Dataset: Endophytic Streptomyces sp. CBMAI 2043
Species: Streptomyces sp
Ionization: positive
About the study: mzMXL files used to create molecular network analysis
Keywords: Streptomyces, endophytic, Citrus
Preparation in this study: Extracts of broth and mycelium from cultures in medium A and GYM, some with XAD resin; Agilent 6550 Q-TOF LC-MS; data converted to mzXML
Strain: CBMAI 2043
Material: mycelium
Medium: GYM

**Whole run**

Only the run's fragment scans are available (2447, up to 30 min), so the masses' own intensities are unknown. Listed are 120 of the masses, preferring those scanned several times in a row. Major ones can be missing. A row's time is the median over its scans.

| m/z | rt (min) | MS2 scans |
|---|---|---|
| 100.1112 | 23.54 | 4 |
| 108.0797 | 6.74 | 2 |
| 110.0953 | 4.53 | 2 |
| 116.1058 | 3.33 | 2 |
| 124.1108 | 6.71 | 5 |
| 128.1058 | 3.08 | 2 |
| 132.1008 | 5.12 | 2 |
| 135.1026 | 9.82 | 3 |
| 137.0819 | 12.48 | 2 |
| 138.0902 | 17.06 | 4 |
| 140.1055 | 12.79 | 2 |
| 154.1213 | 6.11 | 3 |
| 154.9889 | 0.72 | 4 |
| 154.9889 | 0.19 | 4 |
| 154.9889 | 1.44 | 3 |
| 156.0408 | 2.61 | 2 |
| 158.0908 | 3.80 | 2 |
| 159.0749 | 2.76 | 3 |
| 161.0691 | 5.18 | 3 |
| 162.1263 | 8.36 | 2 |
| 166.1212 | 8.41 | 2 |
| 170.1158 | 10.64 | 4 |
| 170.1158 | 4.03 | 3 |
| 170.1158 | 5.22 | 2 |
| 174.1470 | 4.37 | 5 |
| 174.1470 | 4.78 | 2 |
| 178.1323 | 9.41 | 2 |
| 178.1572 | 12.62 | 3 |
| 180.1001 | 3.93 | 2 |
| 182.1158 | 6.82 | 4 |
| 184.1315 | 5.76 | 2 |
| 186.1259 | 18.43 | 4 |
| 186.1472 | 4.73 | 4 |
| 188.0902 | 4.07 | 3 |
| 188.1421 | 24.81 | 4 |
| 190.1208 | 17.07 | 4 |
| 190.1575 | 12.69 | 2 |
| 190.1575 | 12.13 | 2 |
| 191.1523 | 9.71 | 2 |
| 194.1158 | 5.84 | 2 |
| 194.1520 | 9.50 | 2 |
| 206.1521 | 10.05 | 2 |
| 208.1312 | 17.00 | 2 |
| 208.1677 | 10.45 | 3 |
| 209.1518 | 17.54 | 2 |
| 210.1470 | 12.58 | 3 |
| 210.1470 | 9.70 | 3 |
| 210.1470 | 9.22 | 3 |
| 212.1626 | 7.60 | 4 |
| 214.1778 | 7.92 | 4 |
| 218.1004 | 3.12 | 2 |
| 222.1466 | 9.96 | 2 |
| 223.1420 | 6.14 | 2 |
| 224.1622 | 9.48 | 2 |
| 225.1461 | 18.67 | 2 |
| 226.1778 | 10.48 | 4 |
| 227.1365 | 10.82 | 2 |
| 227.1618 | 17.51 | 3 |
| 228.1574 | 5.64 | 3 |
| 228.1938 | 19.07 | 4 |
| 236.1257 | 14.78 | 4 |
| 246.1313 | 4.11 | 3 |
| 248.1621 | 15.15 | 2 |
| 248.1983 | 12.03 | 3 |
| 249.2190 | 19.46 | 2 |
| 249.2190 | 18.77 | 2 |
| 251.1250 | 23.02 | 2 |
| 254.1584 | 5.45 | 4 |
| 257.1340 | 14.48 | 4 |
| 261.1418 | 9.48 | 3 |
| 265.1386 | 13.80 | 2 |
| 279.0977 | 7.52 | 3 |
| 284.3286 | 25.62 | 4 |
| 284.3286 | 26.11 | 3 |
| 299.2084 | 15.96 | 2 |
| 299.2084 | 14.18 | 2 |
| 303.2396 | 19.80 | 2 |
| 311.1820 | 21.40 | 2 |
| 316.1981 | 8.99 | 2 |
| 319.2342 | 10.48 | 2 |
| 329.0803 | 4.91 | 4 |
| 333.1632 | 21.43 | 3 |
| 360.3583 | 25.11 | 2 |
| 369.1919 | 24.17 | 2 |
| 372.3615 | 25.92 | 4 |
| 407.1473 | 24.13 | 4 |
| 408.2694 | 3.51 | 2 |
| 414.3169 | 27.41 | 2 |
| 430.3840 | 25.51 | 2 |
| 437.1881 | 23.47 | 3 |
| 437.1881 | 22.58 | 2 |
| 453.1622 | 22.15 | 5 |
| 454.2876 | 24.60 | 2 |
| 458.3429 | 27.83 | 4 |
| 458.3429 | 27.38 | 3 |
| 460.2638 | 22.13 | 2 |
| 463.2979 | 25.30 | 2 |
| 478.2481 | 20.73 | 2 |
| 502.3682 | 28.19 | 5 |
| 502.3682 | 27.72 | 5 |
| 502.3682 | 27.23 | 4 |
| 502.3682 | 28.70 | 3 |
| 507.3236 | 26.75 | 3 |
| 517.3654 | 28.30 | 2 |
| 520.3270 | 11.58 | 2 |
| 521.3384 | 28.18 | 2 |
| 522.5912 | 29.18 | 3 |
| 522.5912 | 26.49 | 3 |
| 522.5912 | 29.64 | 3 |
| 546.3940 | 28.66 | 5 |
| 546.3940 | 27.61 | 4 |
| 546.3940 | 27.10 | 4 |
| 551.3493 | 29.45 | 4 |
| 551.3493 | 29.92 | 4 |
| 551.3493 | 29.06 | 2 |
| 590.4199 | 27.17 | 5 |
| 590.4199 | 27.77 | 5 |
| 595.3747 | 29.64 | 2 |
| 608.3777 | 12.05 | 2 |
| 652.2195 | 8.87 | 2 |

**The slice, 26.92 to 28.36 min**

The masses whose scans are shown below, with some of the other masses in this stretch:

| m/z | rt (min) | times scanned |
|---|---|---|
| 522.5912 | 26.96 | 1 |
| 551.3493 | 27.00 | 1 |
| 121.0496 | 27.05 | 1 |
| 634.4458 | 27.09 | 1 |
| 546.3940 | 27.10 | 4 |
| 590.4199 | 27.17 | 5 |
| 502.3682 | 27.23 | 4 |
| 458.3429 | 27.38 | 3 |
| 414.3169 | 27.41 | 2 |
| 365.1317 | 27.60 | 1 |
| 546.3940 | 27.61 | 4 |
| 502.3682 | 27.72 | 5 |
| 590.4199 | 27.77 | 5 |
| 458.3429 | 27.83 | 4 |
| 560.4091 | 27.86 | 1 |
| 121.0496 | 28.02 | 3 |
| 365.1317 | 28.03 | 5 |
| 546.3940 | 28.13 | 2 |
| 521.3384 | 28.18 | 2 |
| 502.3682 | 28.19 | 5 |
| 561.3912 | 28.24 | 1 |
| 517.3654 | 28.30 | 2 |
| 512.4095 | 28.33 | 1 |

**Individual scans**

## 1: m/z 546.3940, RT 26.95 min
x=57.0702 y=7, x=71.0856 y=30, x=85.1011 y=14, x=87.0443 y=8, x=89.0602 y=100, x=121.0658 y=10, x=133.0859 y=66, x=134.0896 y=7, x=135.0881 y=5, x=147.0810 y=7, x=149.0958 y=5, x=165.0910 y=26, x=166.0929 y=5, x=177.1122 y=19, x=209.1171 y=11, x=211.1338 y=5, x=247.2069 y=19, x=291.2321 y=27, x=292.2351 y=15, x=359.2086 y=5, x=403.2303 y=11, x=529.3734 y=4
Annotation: [M+NH4]+ of C29H52O8; a weak lead is CCCCCCCCCc1ccc(OCCOCCOCCOCCOCCOCCOCCO)cc1 or something close to it. (p = 0.52).
Peaks: 529.3734 C29H53O8+; 291.2321 C19H31O2+; 247.2069 C17H27O+; 211.1338 C12H19O3+; 209.1171 C12H17O3+; 165.0910 C10H13O2+; 149.0958 C10H13O+; 147.0810 C10H11O+; 121.0658 C8H9O+; 87.0443 C4H7O2+; 85.1011 C6H13+; 71.0856 C5H11+; 57.0702 C4H9+
Possible structures for C29H52O8 [M+NH4]+ (probability): CCCCCCCCCc1ccc(OCCOCCOCCOCCOCCOCCOCCO)cc1: 0.22; CCCCCCC(C)(C)c1ccc(OCCOCCOCCOCCOCCOCCOCCO)cc1: 0.18; none of these: 0.60

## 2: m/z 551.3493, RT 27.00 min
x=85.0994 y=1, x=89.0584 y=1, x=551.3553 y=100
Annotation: Ion formula C29H52NaO8+; adduct and structure open. This ion alone may not settle the call.

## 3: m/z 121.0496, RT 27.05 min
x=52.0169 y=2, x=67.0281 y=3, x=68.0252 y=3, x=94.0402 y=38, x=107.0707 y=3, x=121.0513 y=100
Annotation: [M+H]+ of C5H4N4, probably Purine, c1ncc2nc[nH]c2n1. (p = 0.84).
Peaks: 121.0513 C5H5N4+ precursor; 94.0402 C4H4N3+; 67.0281 C3H3N2+
Possible structures for C5H4N4 [M+H]+ (probability): Purine, c1ncc2nc[nH]c2n1: 0.84; none of these: 0.16

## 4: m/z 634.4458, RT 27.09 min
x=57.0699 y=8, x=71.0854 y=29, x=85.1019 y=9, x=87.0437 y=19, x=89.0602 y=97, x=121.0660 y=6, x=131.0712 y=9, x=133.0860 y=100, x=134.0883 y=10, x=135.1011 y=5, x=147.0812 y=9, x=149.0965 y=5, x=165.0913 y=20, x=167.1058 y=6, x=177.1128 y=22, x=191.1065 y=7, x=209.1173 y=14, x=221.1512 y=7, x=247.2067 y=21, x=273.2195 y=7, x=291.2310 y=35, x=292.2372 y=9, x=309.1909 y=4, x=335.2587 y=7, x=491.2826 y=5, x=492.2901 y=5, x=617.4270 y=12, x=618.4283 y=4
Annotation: Tentatively Nonoxynol-9, CCCCCCCCCc1ccc(OCCOCCOCCOCCOCCOCCOCCOCCOCCO)cc1 (C33H60O10, [M+NH4]+). (p = 0.53).
Peaks: 617.4270 C33H61O10+; 335.2587 C21H35O3+; 309.1909 C14H29O7+; 291.2310 C19H31O2+; 247.2067 C17H27O+; 209.1173 C12H17O3+; 191.1065 C12H15O2+; 177.1128 C8H17O4+; 167.1058 C10H15O2+; 165.0913 C10H13O2+; 149.0965 C10H13O+; 147.0812 C10H11O+; 135.1011 C6H15O3+; 133.0860 C6H13O3+; 131.0712 C6H11O3+; 89.0602 C4H9O2+; 87.0437 C4H7O2+; 85.1019 C6H13+; 71.0854 C5H11+; 57.0699 C4H9+
Possible structures for C33H60O10 [M+NH4]+ (probability): Nonoxynol-9, CCCCCCCCCc1ccc(OCCOCCOCCOCCOCCOCCOCCOCCOCCO)cc1: 0.53; CCCCCCC(C)(C)c1ccc(OCCOCCOCCOCCOCCOCCOCCOCCOCCO)cc1: 0.08; CCC(C)CC(C)(CC)c1ccc(OCCOCCOCCOCCOCCOCCOCCOCCOCCO)cc1: 0.06; CCC(C)CCC(CC)c1ccc(OCCOCCOCCOCCOCCOCCOCCOCCOCCO)cc1: 0.06; none of these: 0.27

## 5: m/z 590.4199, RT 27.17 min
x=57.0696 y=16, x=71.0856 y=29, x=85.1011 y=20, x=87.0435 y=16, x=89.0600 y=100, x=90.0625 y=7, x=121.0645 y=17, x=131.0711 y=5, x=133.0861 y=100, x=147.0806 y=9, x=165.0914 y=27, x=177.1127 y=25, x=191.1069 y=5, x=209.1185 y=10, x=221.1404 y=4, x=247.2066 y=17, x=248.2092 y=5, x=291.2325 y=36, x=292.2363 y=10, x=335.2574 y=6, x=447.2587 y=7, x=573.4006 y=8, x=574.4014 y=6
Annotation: [M+NH4]+ of C31H56O9; a weak lead is CCCCCCCCCc1ccc(OCCOCCOCCOCCOCCOCCOCCOCCO)cc1 or something close to it. (p = 0.52).
Peaks: 573.4006 C31H57O9+; 447.2587 C22H39O9+; 291.2325 C19H31O2+; 247.2066 C17H27O+; 191.1069 C12H15O2+; 165.0914 C10H13O2+; 147.0806 C10H11O+; 131.0711 C6H11O3+; 121.0645 C8H9O+; 87.0435 C4H7O2+; 85.1011 C6H13+; 71.0856 C5H11+; 57.0696 C4H9+
Possible structures for C31H56O9 [M+NH4]+ (probability): CCCCCCCCCc1ccc(OCCOCCOCCOCCOCCOCCOCCOCCO)cc1: 0.30; CCCCCCC(C)(C)c1ccc(OCCOCCOCCOCCOCCOCCOCCOCCO)cc1: 0.20; none of these: 0.50

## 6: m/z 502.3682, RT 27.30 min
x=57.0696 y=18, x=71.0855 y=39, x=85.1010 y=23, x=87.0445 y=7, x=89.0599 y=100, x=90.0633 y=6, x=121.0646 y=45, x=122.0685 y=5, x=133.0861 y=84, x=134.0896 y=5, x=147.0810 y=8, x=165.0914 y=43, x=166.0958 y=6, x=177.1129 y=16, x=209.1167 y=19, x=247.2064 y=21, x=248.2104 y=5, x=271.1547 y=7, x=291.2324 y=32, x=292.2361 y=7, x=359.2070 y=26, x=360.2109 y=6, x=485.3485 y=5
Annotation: C27H52NO7+; most likely C27H48O7 as [M+NH4]+. No structure assigned. (p = 0.97).
Peaks: 485.3485 C27H49O7+; 359.2070 C18H31O7+; 271.1547 C14H23O5+; 247.2064 C17H27O+; 209.1167 C12H17O3+; 165.0914 C10H13O2+; 147.0810 C10H11O+; 121.0646 C8H9O+; 87.0445 C4H7O2+; 85.1010 C6H13+; 71.0855 C5H11+; 57.0696 C4H9+
Possible structures for C27H48O7 [M+NH4]+ (probability): CCCCCCC(C)(C)c1ccc(OCCOCCOCCOCCOCCOCCO)cc1: 0.21; CCCCCCCCCc1ccc(OCCOCCOCCOCCOCCOCCO)cc1: 0.14; none of these: 0.65

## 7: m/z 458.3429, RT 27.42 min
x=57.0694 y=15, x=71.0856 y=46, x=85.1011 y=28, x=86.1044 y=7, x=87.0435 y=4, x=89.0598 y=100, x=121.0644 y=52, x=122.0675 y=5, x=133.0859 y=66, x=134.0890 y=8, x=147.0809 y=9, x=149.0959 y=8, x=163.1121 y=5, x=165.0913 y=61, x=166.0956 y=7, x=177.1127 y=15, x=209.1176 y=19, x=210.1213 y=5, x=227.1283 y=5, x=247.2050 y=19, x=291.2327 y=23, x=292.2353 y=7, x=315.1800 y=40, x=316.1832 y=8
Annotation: C25H48NO6+; most likely C25H44O6 as [M+NH4]+. No structure assigned. (p = 0.96). Likely class: Benzene and substituted derivatives.
Peaks: 315.1800 C16H27O6+; 247.2050 C17H27O+; 227.1283 C12H19O4+; 209.1176 C12H17O3+; 165.0913 C10H13O2+; 163.1121 C11H15O+; 149.0959 C10H13O+; 147.0809 C10H11O+; 121.0644 C8H9O+; 87.0435 C4H7O2+; 85.1011 C6H13+; 71.0856 C5H11+; 57.0694 C4H9+
Possible structures for C25H44O6 [M+NH4]+ (probability): CCCCCCC(C)(C)c1ccc(OCCOCCOCCOCCOCCO)cc1: 0.28; CCCCCCCCCc1ccc(OCCOCCOCCOCCOCCO)cc1: 0.14; none of these: 0.58

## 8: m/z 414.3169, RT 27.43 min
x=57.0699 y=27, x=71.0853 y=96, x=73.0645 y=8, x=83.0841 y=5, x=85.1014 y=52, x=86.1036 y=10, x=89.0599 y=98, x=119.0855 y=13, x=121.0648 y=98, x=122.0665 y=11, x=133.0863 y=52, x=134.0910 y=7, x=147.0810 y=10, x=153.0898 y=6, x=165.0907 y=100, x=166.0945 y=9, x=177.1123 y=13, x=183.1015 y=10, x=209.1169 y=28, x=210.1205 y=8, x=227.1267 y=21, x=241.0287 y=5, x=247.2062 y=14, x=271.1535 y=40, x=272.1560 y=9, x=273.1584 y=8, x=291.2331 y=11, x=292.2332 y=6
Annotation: [M+NH4]+ of C23H40O5; a weak lead is nonoxynol 4, CCCCCCCCCc1ccc(OCCOCCOCCOCCO)cc1 or something close to it. (p = 0.51).
Peaks: 271.1535 C14H23O5+; 227.1267 C12H19O4+; 209.1169 C12H17O3+; 183.1015 C10H15O3+; 165.0907 C10H13O2+; 147.0810 C10H11O+; 121.0648 C8H9O+; 119.0855 C9H11+; 85.1014 C6H13+; 73.0645 C4H9O+; 71.0853 C5H11+; 57.0699 C4H9+

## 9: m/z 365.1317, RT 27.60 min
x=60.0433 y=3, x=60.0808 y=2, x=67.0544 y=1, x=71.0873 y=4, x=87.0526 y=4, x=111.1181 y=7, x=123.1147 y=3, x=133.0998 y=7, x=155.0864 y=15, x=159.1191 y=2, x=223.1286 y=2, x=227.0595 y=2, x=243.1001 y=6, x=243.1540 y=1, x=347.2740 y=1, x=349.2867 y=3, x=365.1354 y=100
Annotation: Low-mass fragments fit 155.0864 C12H11+, 60.0808 C3H10N+.

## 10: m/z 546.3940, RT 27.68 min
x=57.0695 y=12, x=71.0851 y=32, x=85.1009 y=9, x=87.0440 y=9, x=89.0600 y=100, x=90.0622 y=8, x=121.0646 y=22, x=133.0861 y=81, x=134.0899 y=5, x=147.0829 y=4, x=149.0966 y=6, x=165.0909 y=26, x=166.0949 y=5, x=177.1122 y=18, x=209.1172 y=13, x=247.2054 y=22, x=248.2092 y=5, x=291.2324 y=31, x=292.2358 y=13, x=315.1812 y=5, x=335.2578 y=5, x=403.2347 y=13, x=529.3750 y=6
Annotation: [M+NH4]+ of C29H52O8; a weak lead is CCCCCCCCCc1ccc(OCCOCCOCCOCCOCCOCCOCCO)cc1 or something close to it. (p = 0.52).
Peaks: 529.3750 C29H53O8+; 403.2347 C20H35O8+; 315.1812 C16H27O6+; 291.2324 C19H31O2+; 247.2054 C17H27O+; 209.1172 C12H17O3+; 165.0909 C10H13O2+; 149.0966 C10H13O+; 121.0646 C8H9O+; 87.0440 C4H7O2+; 85.1009 C6H13+; 71.0851 C5H11+; 57.0695 C4H9+
Possible structures for C29H52O8 [M+NH4]+ (probability): CCCCCCCCCc1ccc(OCCOCCOCCOCCOCCOCCOCCO)cc1: 0.22; CCCCCCC(C)(C)c1ccc(OCCOCCOCCOCCOCCOCCOCCO)cc1: 0.18; none of these: 0.60

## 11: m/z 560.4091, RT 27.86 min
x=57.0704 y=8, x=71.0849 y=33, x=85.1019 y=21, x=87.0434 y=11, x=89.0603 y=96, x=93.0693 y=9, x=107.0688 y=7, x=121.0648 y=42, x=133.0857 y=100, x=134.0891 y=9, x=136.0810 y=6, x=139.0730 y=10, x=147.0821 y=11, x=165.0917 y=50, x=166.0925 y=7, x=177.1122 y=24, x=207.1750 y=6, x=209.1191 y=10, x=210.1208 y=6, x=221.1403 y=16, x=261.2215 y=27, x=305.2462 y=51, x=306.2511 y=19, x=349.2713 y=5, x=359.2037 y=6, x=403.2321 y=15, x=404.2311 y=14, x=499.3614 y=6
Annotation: C30H58NO8+; most likely C30H54O8 as [M+NH4]+. No structure assigned. (p = 0.95).
Peaks: 499.3614 C28H51O7+; 403.2321 C20H35O8+; 305.2462 C20H33O2+; 261.2215 C18H29O+; 207.1750 C14H23O+; 165.0917 C10H13O2+; 121.0648 C8H9O+; 93.0693 C7H9+; 87.0434 C4H7O2+; 85.1019 C6H13+; 71.0849 C5H11+; 57.0704 C4H9+

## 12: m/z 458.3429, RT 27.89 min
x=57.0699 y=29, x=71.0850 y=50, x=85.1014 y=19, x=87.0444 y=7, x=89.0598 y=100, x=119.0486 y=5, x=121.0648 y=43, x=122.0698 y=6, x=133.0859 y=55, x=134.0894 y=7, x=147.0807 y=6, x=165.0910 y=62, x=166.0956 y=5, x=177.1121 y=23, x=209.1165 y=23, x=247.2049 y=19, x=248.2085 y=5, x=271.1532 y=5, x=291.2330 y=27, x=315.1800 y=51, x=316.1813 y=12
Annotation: [M+NH4]+ of C25H44O6; a weak lead is CCCCCCCCCc1ccc(OCCOCCOCCOCCOCCO)cc1 or something close to it. (p = 0.51).
Peaks: 315.1800 C16H27O6+; 271.1532 C14H23O5+; 247.2049 C17H27O+; 209.1165 C12H17O3+; 165.0910 C10H13O2+; 147.0807 C10H11O+; 121.0648 C8H9O+; 119.0486 C8H7O+; 87.0444 C4H7O2+; 85.1014 C6H13+; 71.0850 C5H11+; 57.0699 C4H9+
Possible structures for C25H44O6 [M+NH4]+ (probability): CCCCCCCCCc1ccc(OCCOCCOCCOCCOCCO)cc1: 0.17; CCCCCCC(C)(C)c1ccc(OCCOCCOCCOCCOCCO)cc1: 0.13; none of these: 0.70

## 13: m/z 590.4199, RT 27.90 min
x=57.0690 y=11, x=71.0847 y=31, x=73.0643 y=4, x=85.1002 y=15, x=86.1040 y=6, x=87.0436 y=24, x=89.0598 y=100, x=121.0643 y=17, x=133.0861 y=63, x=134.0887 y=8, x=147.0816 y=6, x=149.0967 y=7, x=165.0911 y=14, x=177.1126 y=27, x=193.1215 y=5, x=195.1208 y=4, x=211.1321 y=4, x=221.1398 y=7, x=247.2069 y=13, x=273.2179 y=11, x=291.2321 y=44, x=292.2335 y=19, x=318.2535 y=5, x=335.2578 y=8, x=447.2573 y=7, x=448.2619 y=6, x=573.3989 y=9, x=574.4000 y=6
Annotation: [M+NH4]+ of C31H56O9; a weak lead is CCCCCCCCCc1ccc(OCCOCCOCCOCCOCCOCCOCCOCCO)cc1 or something close to it. (p = 0.52). Likely class: Phenol ethers.
Peaks: 573.3989 C31H57O9+; 447.2573 C22H39O9+; 291.2321 C19H31O2+; 247.2069 C17H27O+; 211.1321 C12H19O3+; 193.1215 C12H17O2+; 165.0911 C10H13O2+; 149.0967 C10H13O+; 121.0643 C8H9O+; 87.0436 C4H7O2+; 73.0643 C4H9O+; 71.0847 C5H11+; 57.0690 C4H9+
Possible structures for C31H56O9 [M+NH4]+ (probability): CCCCCCCCCc1ccc(OCCOCCOCCOCCOCCOCCOCCOCCO)cc1: 0.30; CCCCCCC(C)(C)c1ccc(OCCOCCOCCOCCOCCOCCOCCOCCO)cc1: 0.20; none of these: 0.50

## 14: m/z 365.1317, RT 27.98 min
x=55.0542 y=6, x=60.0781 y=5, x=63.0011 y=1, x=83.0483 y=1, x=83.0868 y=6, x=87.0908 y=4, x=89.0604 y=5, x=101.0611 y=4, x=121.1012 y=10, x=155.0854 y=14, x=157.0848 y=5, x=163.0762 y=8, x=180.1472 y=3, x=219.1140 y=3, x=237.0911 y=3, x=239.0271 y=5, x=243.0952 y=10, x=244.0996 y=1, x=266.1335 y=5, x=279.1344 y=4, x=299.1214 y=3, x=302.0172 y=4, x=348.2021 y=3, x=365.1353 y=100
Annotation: Precursor loses C3H2O3 to 279.1344. Low-mass fragments fit 155.0854 C12H11+, 121.1012 C9H13+, 89.0604 C4H9O2+, 55.0542 C4H7+. Commonly read as 89.0604 (polyethylene glycol unit), though other structures fit.

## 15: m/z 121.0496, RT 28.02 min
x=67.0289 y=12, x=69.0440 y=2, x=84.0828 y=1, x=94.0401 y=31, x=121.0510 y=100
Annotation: [M+H]+ of C5H4N4, probably Purine, c1ncc2nc[nH]c2n1. (p = 0.84).
Peaks: 121.0510 C5H5N4+ precursor; 94.0401 C4H4N3+; 67.0289 C3H3N2+
Possible structures for C5H4N4 [M+H]+ (probability): Purine, c1ncc2nc[nH]c2n1: 0.84; none of these: 0.16

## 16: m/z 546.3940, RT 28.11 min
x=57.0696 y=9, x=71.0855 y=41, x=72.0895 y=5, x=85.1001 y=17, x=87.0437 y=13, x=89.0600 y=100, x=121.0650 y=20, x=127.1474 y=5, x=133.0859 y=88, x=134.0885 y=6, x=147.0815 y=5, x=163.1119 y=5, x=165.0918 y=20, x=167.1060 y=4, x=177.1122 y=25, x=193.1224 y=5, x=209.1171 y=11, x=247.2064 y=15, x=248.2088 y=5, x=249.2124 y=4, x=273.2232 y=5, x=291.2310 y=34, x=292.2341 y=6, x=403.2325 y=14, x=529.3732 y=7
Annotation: [M+NH4]+ of C29H52O8; a weak lead is CCCCCCCCCc1ccc(OCCOCCOCCOCCOCCOCCOCCO)cc1 or something close to it. (p = 0.52).
Peaks: 529.3732 C29H53O8+; 403.2325 C20H35O8+; 291.2310 C19H31O2+; 247.2064 C17H27O+; 209.1171 C12H17O3+; 193.1224 C12H17O2+; 167.1060 C10H15O2+; 165.0918 C10H13O2+; 163.1119 C11H15O+; 147.0815 C10H11O+; 127.1474 C9H19+; 121.0650 C8H9O+; 87.0437 C4H7O2+; 71.0855 C5H11+; 57.0696 C4H9+
Possible structures for C29H52O8 [M+NH4]+ (probability): CCCCCCCCCc1ccc(OCCOCCOCCOCCOCCOCCOCCO)cc1: 0.22; CCCCCCC(C)(C)c1ccc(OCCOCCOCCOCCOCCOCCOCCO)cc1: 0.18; none of these: 0.60

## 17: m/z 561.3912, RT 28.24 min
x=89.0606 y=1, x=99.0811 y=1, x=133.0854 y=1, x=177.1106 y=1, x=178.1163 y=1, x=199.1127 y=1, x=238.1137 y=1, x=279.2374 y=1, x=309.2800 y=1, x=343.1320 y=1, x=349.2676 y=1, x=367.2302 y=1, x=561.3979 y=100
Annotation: Tentative composition C28H58NaO9+. This ion alone may not settle the call.

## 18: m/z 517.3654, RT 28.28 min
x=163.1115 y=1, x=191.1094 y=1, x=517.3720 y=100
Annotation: [M+Na]+ of C26H54O8; a weak lead is Dodecylheptaglycol, CCCCCCCCCCCCOCCOCCOCCOCCOCCOCCOCCO or something close to it. This scan alone may not settle the call. (p = 0.66).
Peaks: 517.3720 C26H54NaO8+ precursor; 163.1115 C11H15O+

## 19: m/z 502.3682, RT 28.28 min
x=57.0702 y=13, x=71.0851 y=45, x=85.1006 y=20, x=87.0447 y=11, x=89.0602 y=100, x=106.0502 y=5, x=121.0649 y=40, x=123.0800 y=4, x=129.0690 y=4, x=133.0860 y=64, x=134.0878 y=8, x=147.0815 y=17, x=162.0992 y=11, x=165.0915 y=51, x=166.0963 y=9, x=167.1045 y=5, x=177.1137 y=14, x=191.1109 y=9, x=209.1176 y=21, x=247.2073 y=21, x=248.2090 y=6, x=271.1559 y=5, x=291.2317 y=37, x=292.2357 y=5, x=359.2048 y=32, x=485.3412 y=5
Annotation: C27H52NO7+; most likely C27H48O7 as [M+NH4]+. No structure assigned. (p = 0.96).
Peaks: 359.2048 C18H31O7+; 209.1176 C12H17O3+; 165.0915 C10H13O2+; 147.0815 C10H11O+; 129.0690 C10H9+; 123.0800 C8H11O+; 121.0649 C8H9O+; 87.0447 C4H7O2+; 85.1006 C6H13+; 71.0851 C5H11+; 57.0702 C4H9+
Possible structures for C27H48O7 [M+NH4]+ (probability): CCCCCCC(C)(C)c1ccc(OCCOCCOCCOCCOCCOCCO)cc1: 0.21; CCCCCCCCCc1ccc(OCCOCCOCCOCCOCCOCCO)cc1: 0.14; none of these: 0.65

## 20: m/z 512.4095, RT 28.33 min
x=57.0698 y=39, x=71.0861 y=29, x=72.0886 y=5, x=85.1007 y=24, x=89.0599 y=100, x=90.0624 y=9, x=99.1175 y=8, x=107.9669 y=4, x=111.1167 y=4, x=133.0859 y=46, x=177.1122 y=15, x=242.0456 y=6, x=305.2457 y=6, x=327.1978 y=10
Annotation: Comes out with scan 18, and the two masses fit one molecule, C26H54O8, as [M+Na]+ there and [M+NH4]+ here. [M+NH4]+ of C26H54O8; a weak lead is Dodecylheptaglycol, CCCCCCCCCCCCOCCOCCOCCOCCOCCOCCOCCO or something close to it. (p = 0.52).
Peaks: 177.1122 C8H17O4+; 133.0859 C6H13O3+; 111.1167 C8H15+; 99.1175 C7H15+; 89.0599 C4H9O2+; 85.1007 C6H13+; 71.0861 C5H11+; 57.0698 C4H9+

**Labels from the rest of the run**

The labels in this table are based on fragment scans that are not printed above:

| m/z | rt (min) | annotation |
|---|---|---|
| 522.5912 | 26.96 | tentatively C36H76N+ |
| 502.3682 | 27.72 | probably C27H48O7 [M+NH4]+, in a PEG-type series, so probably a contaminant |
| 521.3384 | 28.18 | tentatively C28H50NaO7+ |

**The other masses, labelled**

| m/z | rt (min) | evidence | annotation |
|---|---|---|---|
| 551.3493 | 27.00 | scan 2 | probably C29H52NaO8+ |
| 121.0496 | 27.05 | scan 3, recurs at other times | likely Purine, C5H4N4 [M+H]+ (perhaps background, or a peak's tail) |
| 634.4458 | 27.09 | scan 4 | tentatively Nonoxynol-9, C33H60O10 [M+NH4]+, usually a lab contaminant |
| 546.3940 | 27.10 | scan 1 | tentatively CCCCCCCCCc1ccc(OCCOCCOCCOCCOCCOCCOCCO)cc1 or an isomer, C29H52O8 [M+NH4]+, usually a lab contaminant |
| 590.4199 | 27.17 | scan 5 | tentatively CCCCCCCCCc1ccc(OCCOCCOCCOCCOCCOCCOCCOCCO)cc1 or an isomer, C31H56O9 [M+NH4]+, usually a lab contaminant |
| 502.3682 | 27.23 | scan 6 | probably C27H48O7 [M+NH4]+, in a PEG-type series, so probably a contaminant |
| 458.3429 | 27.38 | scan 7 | probably C25H44O6 [M+NH4]+, in a PEG-type series, so probably a contaminant |
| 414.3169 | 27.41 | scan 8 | tentatively nonoxynol 4 or an isomer, C23H40O5 [M+NH4]+, usually a lab contaminant |
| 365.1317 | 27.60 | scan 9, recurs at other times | unknown (perhaps background, or a peak's tail) |
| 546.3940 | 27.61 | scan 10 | tentatively CCCCCCCCCc1ccc(OCCOCCOCCOCCOCCOCCOCCO)cc1 or an isomer, C29H52O8 [M+NH4]+, usually a lab contaminant |
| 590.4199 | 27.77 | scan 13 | tentatively CCCCCCCCCc1ccc(OCCOCCOCCOCCOCCOCCOCCOCCO)cc1 or an isomer, C31H56O9 [M+NH4]+, usually a lab contaminant |
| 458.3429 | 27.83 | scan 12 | tentatively CCCCCCCCCc1ccc(OCCOCCOCCOCCOCCO)cc1 or an isomer, C25H44O6 [M+NH4]+, usually a lab contaminant |
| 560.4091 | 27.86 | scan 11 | probably C30H54O8 [M+NH4]+ |
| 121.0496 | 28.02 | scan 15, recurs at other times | likely Purine, C5H4N4 [M+H]+ (perhaps background, or a peak's tail) |
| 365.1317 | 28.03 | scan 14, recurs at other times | unknown (perhaps background, or a peak's tail) |
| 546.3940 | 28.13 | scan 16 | tentatively CCCCCCCCCc1ccc(OCCOCCOCCOCCOCCOCCOCCO)cc1 or an isomer, C29H52O8 [M+NH4]+, usually a lab contaminant |
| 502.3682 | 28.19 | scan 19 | probably C27H48O7 [M+NH4]+, in a PEG-type series, so probably a contaminant |
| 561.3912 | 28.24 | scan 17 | tentatively C28H58NaO9+ |
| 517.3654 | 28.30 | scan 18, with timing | probably [M+Na]+ of the molecule that gives 512.4095 (tentatively Dodecylheptaglycol or an isomer), usually a lab contaminant |
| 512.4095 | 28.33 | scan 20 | tentatively Dodecylheptaglycol or an isomer, C26H54O8 [M+NH4]+, usually a lab contaminant |

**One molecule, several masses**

- At 28.33 min, 2 masses probably come from one molecule, tentatively Dodecylheptaglycol or an isomer (C26H54O8), usually a lab contaminant: 512.4095 [M+NH4]+ and 517.3654 [M+Na]+.